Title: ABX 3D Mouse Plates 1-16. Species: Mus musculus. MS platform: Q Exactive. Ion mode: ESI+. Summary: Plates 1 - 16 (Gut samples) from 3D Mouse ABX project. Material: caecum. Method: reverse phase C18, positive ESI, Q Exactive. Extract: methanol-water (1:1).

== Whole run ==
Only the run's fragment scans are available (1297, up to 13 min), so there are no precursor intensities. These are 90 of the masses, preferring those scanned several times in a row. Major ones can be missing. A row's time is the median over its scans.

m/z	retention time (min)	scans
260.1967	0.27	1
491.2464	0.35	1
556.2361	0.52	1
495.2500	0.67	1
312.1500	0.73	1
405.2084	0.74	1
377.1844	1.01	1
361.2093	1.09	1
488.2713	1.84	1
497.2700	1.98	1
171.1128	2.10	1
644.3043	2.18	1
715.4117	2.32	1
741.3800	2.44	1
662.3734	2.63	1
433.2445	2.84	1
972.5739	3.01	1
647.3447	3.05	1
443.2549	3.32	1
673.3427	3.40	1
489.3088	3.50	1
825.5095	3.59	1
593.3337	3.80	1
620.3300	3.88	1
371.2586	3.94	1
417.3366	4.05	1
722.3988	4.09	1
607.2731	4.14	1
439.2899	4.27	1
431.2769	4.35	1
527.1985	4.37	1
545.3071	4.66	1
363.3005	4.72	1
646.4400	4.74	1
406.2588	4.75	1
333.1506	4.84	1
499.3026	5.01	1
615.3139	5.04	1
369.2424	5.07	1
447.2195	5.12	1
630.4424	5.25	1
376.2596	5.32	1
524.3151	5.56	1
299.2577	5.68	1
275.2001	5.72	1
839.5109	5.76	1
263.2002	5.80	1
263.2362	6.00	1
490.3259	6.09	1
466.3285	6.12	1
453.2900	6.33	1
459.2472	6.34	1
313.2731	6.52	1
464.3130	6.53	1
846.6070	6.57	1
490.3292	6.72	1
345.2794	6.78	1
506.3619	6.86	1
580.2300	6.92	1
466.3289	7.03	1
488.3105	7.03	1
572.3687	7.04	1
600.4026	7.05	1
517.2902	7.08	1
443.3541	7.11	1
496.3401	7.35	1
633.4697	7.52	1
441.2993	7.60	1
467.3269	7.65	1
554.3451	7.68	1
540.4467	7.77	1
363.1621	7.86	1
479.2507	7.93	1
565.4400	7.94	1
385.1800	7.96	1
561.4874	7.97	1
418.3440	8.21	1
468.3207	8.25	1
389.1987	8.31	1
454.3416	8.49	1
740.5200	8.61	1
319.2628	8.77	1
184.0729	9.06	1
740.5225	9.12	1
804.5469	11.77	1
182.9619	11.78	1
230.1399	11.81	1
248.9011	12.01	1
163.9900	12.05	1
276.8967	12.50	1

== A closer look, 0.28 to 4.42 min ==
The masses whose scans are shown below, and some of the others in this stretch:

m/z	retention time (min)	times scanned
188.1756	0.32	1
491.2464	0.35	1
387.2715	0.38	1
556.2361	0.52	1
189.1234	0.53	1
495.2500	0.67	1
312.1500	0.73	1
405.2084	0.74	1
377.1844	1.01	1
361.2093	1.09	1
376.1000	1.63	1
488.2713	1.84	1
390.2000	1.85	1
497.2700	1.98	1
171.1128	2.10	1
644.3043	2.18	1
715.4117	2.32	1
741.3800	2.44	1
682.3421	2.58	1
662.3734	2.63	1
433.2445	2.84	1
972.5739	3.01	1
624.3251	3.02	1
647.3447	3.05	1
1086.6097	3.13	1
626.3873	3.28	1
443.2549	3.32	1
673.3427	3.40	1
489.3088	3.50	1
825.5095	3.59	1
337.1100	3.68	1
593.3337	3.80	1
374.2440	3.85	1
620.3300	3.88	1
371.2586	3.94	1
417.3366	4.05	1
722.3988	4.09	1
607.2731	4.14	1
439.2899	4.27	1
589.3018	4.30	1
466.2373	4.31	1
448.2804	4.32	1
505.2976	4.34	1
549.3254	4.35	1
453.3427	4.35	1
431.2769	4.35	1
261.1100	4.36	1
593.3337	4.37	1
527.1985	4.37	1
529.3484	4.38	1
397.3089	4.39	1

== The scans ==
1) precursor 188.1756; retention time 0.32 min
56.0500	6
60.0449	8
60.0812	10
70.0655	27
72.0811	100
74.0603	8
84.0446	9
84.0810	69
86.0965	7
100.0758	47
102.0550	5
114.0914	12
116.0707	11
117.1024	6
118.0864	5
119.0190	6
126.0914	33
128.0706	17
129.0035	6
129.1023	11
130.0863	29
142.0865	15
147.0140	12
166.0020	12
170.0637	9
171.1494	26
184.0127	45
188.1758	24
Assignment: C9H22N3O+; most likely C9H21N3O as [M+H]+. No structure assigned. Likely class: Carboximidic acids and derivatives.
Fragment ions:
  m/z 56.0500 C3H6N+
  m/z 60.0449 C2H6NO+
  m/z 60.0812 C3H10N+
  m/z 70.0655 C4H8N+
  m/z 72.0811 C4H10N+
  m/z 74.0603 C3H8NO+
  m/z 84.0446 C4H6NO+
  m/z 84.0810 C5H10N+
  m/z 86.0965 C5H12N+
  m/z 100.0758 C5H10NO+ (C4H12N2 lost)
  m/z 114.0914 C6H12NO+ (C3H10N2 lost)
  m/z 117.1024 C5H13N2O+ (C4H9N lost)
  m/z 129.1023 C6H13N2O+ (C3H9N lost)
  m/z 171.1494 C9H19N2O+ (NH3 lost)
  m/z 188.1758 precursor
Candidates for C9H21N3O [M+H]+, with the chance of each:
  N1-Acetylspermidine, CC(=O)NCCCNCCCCN, p=0.17
  none of these, p=0.83

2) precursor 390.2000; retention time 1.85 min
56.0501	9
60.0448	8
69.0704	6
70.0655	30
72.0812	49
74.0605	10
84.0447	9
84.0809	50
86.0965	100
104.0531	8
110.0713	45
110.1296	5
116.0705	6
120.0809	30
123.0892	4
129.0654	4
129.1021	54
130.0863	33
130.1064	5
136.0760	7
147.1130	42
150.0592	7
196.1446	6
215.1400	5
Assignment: Best ion formula, uncertain: C18H29N3NaO5+. This ion alone may not settle the call.
Fragment ions:
  m/z 56.0501 C3H6N+
  m/z 60.0448 C2H6NO+
  m/z 69.0704 C5H9+
  m/z 70.0655 C4H8N+
  m/z 72.0812 C4H10N+
  m/z 74.0605 C3H8NO+
  m/z 84.0447 C4H6NO+
  m/z 84.0809 C5H10N+
  m/z 86.0965 C5H12N+
  m/z 110.0713 C5H8N3+
  m/z 116.0705 C5H10NO2+
  m/z 120.0809 C8H10N+
  m/z 123.0892 C5H12N2Na+
  m/z 129.0654 C5H9N2O2+
  m/z 129.1021 C6H13N2O+
  m/z 130.0863 C6H12NO2+
  m/z 136.0760 C8H10NO+
  m/z 147.1130 C6H15N2O2+
  m/z 196.1446 C10H18N3O+

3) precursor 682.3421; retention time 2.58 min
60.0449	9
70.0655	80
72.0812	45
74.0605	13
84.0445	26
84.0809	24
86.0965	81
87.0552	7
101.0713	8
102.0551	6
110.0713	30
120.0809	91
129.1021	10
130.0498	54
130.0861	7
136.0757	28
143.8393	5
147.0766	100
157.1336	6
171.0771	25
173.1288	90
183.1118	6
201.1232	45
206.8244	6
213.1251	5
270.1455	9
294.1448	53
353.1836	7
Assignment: Composition C30H48N7O11+; not identified further. Likely class: Polypeptides.
Fragment ions:
  m/z 60.0449 C2H6NO+
  m/z 70.0655 C4H8N+
  m/z 72.0812 C4H10N+
  m/z 74.0605 C3H8NO+
  m/z 84.0445 C4H6NO+
  m/z 84.0809 C5H10N+
  m/z 86.0965 C5H12N+
  m/z 87.0552 C3H7N2O+
  m/z 101.0713 C4H9N2O+
  m/z 102.0551 C4H8NO2+
  m/z 110.0713 C5H8N3+
  m/z 120.0809 C8H10N+
  m/z 129.1021 C6H13N2O+
  m/z 130.0498 C5H8NO3+
  m/z 130.0861 C6H12NO2+
  m/z 136.0757 C8H10NO+
  m/z 147.0766 C5H11N2O3+
  m/z 157.1336 C8H17N2O+
  m/z 171.0771 C7H11N2O3+
  m/z 173.1288 C8H17N2O2+
  m/z 201.1232 C9H17N2O3+
  m/z 294.1448 C14H20N3O4+

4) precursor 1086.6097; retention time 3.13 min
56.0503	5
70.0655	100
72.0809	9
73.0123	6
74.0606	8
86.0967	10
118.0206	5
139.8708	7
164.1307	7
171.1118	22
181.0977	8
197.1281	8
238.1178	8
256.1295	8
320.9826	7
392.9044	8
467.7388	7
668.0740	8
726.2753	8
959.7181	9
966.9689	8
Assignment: Low-mass fragments fit 86.0967 C5H12N+, 74.0606 C3H8NO+, 72.0809 C4H10N+, 70.0655 C4H8N+. Commonly read as 70.0655 (proline immonium), though other structures fit.

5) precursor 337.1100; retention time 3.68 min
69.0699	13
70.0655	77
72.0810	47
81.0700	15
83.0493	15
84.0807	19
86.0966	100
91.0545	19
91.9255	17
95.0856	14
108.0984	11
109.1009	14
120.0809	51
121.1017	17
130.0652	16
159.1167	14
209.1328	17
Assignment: Low-mass fragments fit 159.1167 C12H15+, 130.0652 C9H8N+, 121.1017 C9H13+, 120.0809 C8H10N+, 109.1009 C8H13+, 95.0856 C7H11+, 91.0545 C7H7+, 86.0966 C5H12N+, 84.0807 C5H10N+, 83.0493 C5H7O+, 81.0700 C6H9+, 72.0810 C4H10N+, 70.0655 C4H8N+, 69.0699 C5H9+. Commonly read as 130.0652 (indole methylene), 120.0809 (phenylalanine immonium), 91.0545 (benzyl or tropylium), though other structures fit.

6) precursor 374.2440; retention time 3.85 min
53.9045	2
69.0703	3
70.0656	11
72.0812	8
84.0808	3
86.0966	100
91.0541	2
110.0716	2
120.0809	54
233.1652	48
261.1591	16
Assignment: Composition C21H32N3O3+; not identified further.
Fragment ions:
  m/z 70.0656 C4H8N+
  m/z 72.0812 C4H10N+
  m/z 86.0966 C5H12N+
  m/z 120.0809 C8H10N+
  m/z 233.1652 C14H21N2O+
  m/z 261.1591 C15H21N2O2+

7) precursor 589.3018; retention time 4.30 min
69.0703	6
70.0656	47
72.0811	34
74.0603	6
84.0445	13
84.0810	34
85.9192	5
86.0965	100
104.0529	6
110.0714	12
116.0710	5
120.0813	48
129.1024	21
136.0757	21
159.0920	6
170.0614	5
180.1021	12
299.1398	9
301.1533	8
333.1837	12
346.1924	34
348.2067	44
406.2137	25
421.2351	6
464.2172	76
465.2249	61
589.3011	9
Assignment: Best ion formula, uncertain: C33H41N4O6+.
Fragment ions:
  m/z 69.0703 C5H9+
  m/z 70.0656 C4H8N+
  m/z 72.0811 C4H10N+
  m/z 74.0603 C3H8NO+
  m/z 84.0445 C4H6NO+
  m/z 84.0810 C5H10N+
  m/z 86.0965 C5H12N+
  m/z 110.0714 C5H8N3+
  m/z 116.0710 C5H10NO2+
  m/z 120.0813 C8H10N+
  m/z 129.1024 C6H13N2O+
  m/z 136.0757 C8H10NO+
  m/z 159.0920 C10H11N2+
  m/z 180.1021 C10H14NO2+
  m/z 299.1398 C17H19N2O3+
  m/z 333.1837 C21H23N3O+•
  m/z 346.1924 C22H24N3O+
  m/z 348.2067 C22H26N3O+
  m/z 406.2137 C24H28N3O3+
  m/z 421.2351 C22H33N2O6+
  m/z 464.2172 C26H30N3O5+
  m/z 465.2249 C26H31N3O5+•
  m/z 589.3011 precursor
Candidates for C33H40N4O6 [M+H]+, with the chance of each:
  CC=C1C(=CC2=NC(=Cc3[nH]c(CC4NC(=O)C(CC)=C4C)c(C)c3CCC(=O)O)C(CCC(=O)O)=C2C)NC(=O)C1C (in silico), p=0.11
  none of these, p=0.89

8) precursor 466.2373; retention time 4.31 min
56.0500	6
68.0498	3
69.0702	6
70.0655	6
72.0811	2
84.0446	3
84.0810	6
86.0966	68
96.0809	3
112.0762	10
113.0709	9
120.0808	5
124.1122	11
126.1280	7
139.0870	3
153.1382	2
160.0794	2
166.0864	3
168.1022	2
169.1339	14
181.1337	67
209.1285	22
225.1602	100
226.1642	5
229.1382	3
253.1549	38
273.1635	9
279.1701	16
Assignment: Low-mass fragments fit 169.1339 C9H17N2O+, 126.1280 C8H16N+, 124.1122 C8H14N+, 120.0808 C8H10N+, 113.0709 C5H9N2O+, 112.0762 C6H10NO+, 86.0966 C5H12N+, 84.0810 C5H10N+, 70.0655 C4H8N+, 69.0702 C5H9+, 56.0500 C3H6N+. Commonly read as 86.0966 (leucine or isoleucine immonium), though other structures fit. Tentative formulas, best first: C23H36N3O5S+, score 0.22.

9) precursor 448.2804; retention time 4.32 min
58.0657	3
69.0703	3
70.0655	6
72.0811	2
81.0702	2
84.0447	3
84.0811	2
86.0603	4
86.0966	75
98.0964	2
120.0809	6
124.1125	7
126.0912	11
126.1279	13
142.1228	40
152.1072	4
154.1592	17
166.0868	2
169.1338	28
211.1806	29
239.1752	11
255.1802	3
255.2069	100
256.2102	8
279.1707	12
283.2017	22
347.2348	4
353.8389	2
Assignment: Tentative formulas, best first: C24H38N3O5+, score 0.63. Top candidate: [M+H]+ of C24H37N3O5. Assuming C24H38N3O5+: fragment formulas: 283.2017 C15H27N2O3+, 279.1707 C15H23N2O3+, 255.2069 C14H27N2O2+, 239.1752 C13H23N2O2+, 211.1806 C12H23N2O+, 169.1338 C9H17N2O+, 154.1592 C10H20N+, 142.1228 C8H16NO+, 126.1279 C8H16N+, 126.0912 C7H12NO+, 124.1125 C8H14N+, 120.0809 C8H10N+, 86.0966 C5H12N+, 70.0655 C4H8N+.

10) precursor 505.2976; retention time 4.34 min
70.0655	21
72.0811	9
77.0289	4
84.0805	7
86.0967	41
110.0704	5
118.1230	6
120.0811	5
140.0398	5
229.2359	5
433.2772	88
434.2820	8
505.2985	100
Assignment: Low-mass fragments fit 120.0811 C8H10N+, 118.1230 C6H16NO+, 86.0967 C5H12N+, 84.0805 C5H10N+, 72.0811 C4H10N+, 70.0655 C4H8N+. Commonly read as 86.0967 (leucine or isoleucine immonium), 70.0655 (proline immonium), though other structures fit.

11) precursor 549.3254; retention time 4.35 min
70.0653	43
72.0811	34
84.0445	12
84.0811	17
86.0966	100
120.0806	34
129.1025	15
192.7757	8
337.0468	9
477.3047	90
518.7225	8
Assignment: Low-mass fragments fit 129.1025 C6H13N2O+, 120.0806 C8H10N+, 86.0966 C5H12N+, 84.0811 C5H10N+, 84.0445 C4H6NO+, 72.0811 C4H10N+, 70.0653 C4H8N+. Commonly read as 120.0806 (phenylalanine immonium), 86.0966 (leucine or isoleucine immonium), 84.0811 (lysine or pipecolate immonium), though other structures fit.

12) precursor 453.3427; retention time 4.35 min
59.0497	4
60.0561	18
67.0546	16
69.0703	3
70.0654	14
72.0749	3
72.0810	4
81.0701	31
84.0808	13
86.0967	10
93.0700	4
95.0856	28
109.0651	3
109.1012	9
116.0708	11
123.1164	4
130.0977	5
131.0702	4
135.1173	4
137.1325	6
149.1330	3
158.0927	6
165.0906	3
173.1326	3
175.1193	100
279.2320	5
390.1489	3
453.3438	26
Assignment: Tentative formulas, best first: C24H45N4O4+, score 0.56. Top candidate: [M+H]+ of C24H44N4O4. Assuming C24H45N4O4+: peaks explained: 279.2320 C18H31O2+, 175.1193 C6H15N4O2+, 158.0927 C6H12N3O2+, 137.1325 C10H17+, 130.0977 C5H12N3O+, 116.0708 C5H10NO2+, 109.1012 C8H13+, 95.0856 C7H11+, 86.0967 C5H12N+, 84.0808 C5H10N+, 81.0701 C6H9+, 70.0654 C4H8N+, 67.0546 C5H7+, 59.0497 C3H7O+. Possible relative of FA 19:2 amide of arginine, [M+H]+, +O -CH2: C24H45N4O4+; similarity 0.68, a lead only.

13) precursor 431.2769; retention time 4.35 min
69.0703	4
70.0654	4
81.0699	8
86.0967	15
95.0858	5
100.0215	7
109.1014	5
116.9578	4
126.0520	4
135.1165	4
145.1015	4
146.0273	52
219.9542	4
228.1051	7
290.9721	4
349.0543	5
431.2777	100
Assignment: Low-mass fragments fit 145.1015 C11H13+, 135.1165 C10H15+, 109.1014 C8H13+, 95.0858 C7H11+, 86.0967 C5H12N+, 81.0699 C6H9+, 70.0654 C4H8N+, 69.0703 C5H9+. Commonly read as 86.0967 (leucine or isoleucine immonium), though other structures fit.

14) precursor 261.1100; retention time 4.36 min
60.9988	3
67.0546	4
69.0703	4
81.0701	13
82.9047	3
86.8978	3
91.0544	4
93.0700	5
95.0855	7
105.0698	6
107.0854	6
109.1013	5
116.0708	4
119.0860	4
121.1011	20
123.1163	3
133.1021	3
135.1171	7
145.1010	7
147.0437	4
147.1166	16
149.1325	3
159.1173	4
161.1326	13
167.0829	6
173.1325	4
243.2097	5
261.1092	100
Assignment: C13H18NaO4+; most likely C13H18O4 as [M+Na]+. No structure assigned.
Fragment ions:
  m/z 67.0546 C5H7+
  m/z 69.0703 C5H9+
  m/z 81.0701 C6H9+
  m/z 91.0544 C7H7+
  m/z 93.0700 C7H9+
  m/z 95.0855 C7H11+
  m/z 105.0698 C8H9+
  m/z 107.0854 C8H11+
  m/z 109.1013 C8H13+
  m/z 119.0860 C9H11+
  m/z 121.1011 C9H13+
  m/z 123.1163 C9H15+
  m/z 133.1021 C10H13+
  m/z 135.1171 C10H15+
  m/z 145.1010 C11H13+
  m/z 147.0437 C9H7O2+
  m/z 147.1166 C11H15+
  m/z 149.1325 C11H17+
  m/z 159.1173 C12H15+
  m/z 261.1092 precursor

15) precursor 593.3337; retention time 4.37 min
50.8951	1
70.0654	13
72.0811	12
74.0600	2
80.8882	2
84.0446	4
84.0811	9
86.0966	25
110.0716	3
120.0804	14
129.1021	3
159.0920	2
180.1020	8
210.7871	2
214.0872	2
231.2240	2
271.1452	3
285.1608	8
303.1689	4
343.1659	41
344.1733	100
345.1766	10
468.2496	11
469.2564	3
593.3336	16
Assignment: C33H45N4O6+; most likely C33H44N4O6 as [M+H]+. No structure assigned. Likely class: Tetrapyrroles and derivatives.
Fragment ions:
  m/z 70.0654 C4H8N+
  m/z 72.0811 C4H10N+
  m/z 84.0811 C5H10N+
  m/z 86.0966 C5H12N+
  m/z 120.0804 C8H10N+
  m/z 180.1020 C10H14NO2+
  m/z 285.1608 C17H21N2O2+
  m/z 343.1659 C19H23N2O4+
  m/z 344.1733 C19H24N2O4+•
  m/z 468.2496 C26H34N3O5+
  m/z 593.3336 precursor
Candidates for C33H44N4O6 [M+H]+, with the chance of each:
  CCC1=C(C)C(Cc2[nH]c(C=C3N=C(CC4NC(=O)C(C)C4CC)C(C)=C3CCC(=O)O)c(CCC(=O)O)c2C)NC1=O (in silico), p=0.16
  none of these, p=0.84

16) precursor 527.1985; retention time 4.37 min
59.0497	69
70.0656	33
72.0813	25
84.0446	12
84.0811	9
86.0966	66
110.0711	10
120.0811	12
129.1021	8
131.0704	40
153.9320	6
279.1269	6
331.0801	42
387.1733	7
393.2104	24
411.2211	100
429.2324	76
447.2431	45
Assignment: Neutral losses: SO3 to 447.2431. Low-mass fragments fit 131.0704 C6H11O3+, 129.1021 C6H13N2O+, 120.0811 C8H10N+, 110.0711 C5H8N3+, 86.0966 C5H12N+, 84.0811 C5H10N+, 84.0446 C4H6NO+, 72.0813 C4H10N+, 70.0656 C4H8N+, 59.0497 C3H7O+. Commonly read as 86.0966 (leucine or isoleucine immonium), 70.0656 (proline immonium), though other structures fit. Tentative formulas, best first: C23H35N4O6S2+, score 0.13.

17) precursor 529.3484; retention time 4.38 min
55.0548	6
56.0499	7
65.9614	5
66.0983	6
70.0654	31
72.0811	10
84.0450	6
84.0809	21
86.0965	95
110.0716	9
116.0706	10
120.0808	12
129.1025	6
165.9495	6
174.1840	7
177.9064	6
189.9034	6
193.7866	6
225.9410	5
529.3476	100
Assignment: Low-mass fragments fit 129.1025 C6H13N2O+, 120.0808 C8H10N+, 116.0706 C5H10NO2+, 110.0716 C5H8N3+, 86.0965 C5H12N+, 84.0809 C5H10N+, 84.0450 C4H6NO+, 72.0811 C4H10N+, 70.0654 C4H8N+, 56.0499 C3H6N+, 55.0548 C4H7+. Commonly read as 86.0965 (leucine or isoleucine immonium), 84.0809 (lysine or pipecolate immonium), 70.0654 (proline immonium), though other structures fit. Tentative formulas, best first: C27H49N2O8+, score 0.37.

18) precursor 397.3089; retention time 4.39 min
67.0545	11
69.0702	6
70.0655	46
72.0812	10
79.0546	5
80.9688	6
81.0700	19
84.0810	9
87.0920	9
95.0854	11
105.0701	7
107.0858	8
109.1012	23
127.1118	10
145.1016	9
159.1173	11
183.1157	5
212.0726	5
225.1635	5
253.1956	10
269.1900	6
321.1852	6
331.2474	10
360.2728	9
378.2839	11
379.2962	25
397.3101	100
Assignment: Low-mass fragments fit 159.1173 C12H15+, 145.1016 C11H13+, 127.1118 C8H15O+, 109.1012 C8H13+, 107.0858 C8H11+, 105.0701 C8H9+, 95.0854 C7H11+, 87.0920 C4H11N2+, 84.0810 C5H10N+, 81.0700 C6H9+, 79.0546 C6H7+, 72.0812 C4H10N+, 70.0655 C4H8N+, 69.0702 C5H9+, 67.0545 C5H7+. Commonly read as 84.0810 (lysine or pipecolate immonium), 70.0655 (proline immonium), though other structures fit.

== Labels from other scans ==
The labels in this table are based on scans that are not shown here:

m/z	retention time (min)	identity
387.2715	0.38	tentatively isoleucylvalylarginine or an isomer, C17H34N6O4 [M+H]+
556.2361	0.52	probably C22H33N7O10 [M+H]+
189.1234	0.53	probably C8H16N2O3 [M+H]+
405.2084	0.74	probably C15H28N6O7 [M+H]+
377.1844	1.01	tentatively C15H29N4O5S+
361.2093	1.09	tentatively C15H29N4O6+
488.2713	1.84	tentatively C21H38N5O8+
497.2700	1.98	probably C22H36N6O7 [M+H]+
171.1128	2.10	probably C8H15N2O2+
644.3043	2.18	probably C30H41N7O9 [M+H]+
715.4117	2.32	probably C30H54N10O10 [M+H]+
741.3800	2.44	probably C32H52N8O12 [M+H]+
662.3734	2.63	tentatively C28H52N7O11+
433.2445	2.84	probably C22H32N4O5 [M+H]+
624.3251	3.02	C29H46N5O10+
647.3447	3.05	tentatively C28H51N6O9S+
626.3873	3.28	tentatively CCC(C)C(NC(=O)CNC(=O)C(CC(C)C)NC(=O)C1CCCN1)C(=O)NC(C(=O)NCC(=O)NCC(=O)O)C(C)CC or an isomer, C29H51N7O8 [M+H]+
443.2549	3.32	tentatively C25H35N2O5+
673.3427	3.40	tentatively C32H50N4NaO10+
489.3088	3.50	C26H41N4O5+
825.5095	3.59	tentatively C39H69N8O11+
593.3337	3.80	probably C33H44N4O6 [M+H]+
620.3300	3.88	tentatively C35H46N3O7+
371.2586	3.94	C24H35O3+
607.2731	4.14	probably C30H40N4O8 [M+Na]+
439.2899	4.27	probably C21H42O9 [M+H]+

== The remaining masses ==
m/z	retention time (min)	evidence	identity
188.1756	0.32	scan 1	probably C9H21N3O [M+H]+
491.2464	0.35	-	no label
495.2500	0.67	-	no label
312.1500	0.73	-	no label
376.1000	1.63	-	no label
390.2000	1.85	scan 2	tentatively C18H29N3NaO5+
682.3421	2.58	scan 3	C30H48N7O11+
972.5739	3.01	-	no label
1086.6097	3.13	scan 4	no label
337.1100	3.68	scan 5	no label
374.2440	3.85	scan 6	C21H32N3O3+
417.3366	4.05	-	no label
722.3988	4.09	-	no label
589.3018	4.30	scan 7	tentatively C33H41N4O6+
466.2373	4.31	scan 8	no label
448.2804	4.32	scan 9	no label
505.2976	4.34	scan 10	no label
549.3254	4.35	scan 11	no label
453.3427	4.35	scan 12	no label
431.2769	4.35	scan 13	no label
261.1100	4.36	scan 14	probably C13H18O4 [M+Na]+
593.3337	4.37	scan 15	probably C33H44N4O6 [M+H]+
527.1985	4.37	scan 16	no label
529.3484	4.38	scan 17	no label
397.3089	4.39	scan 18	no label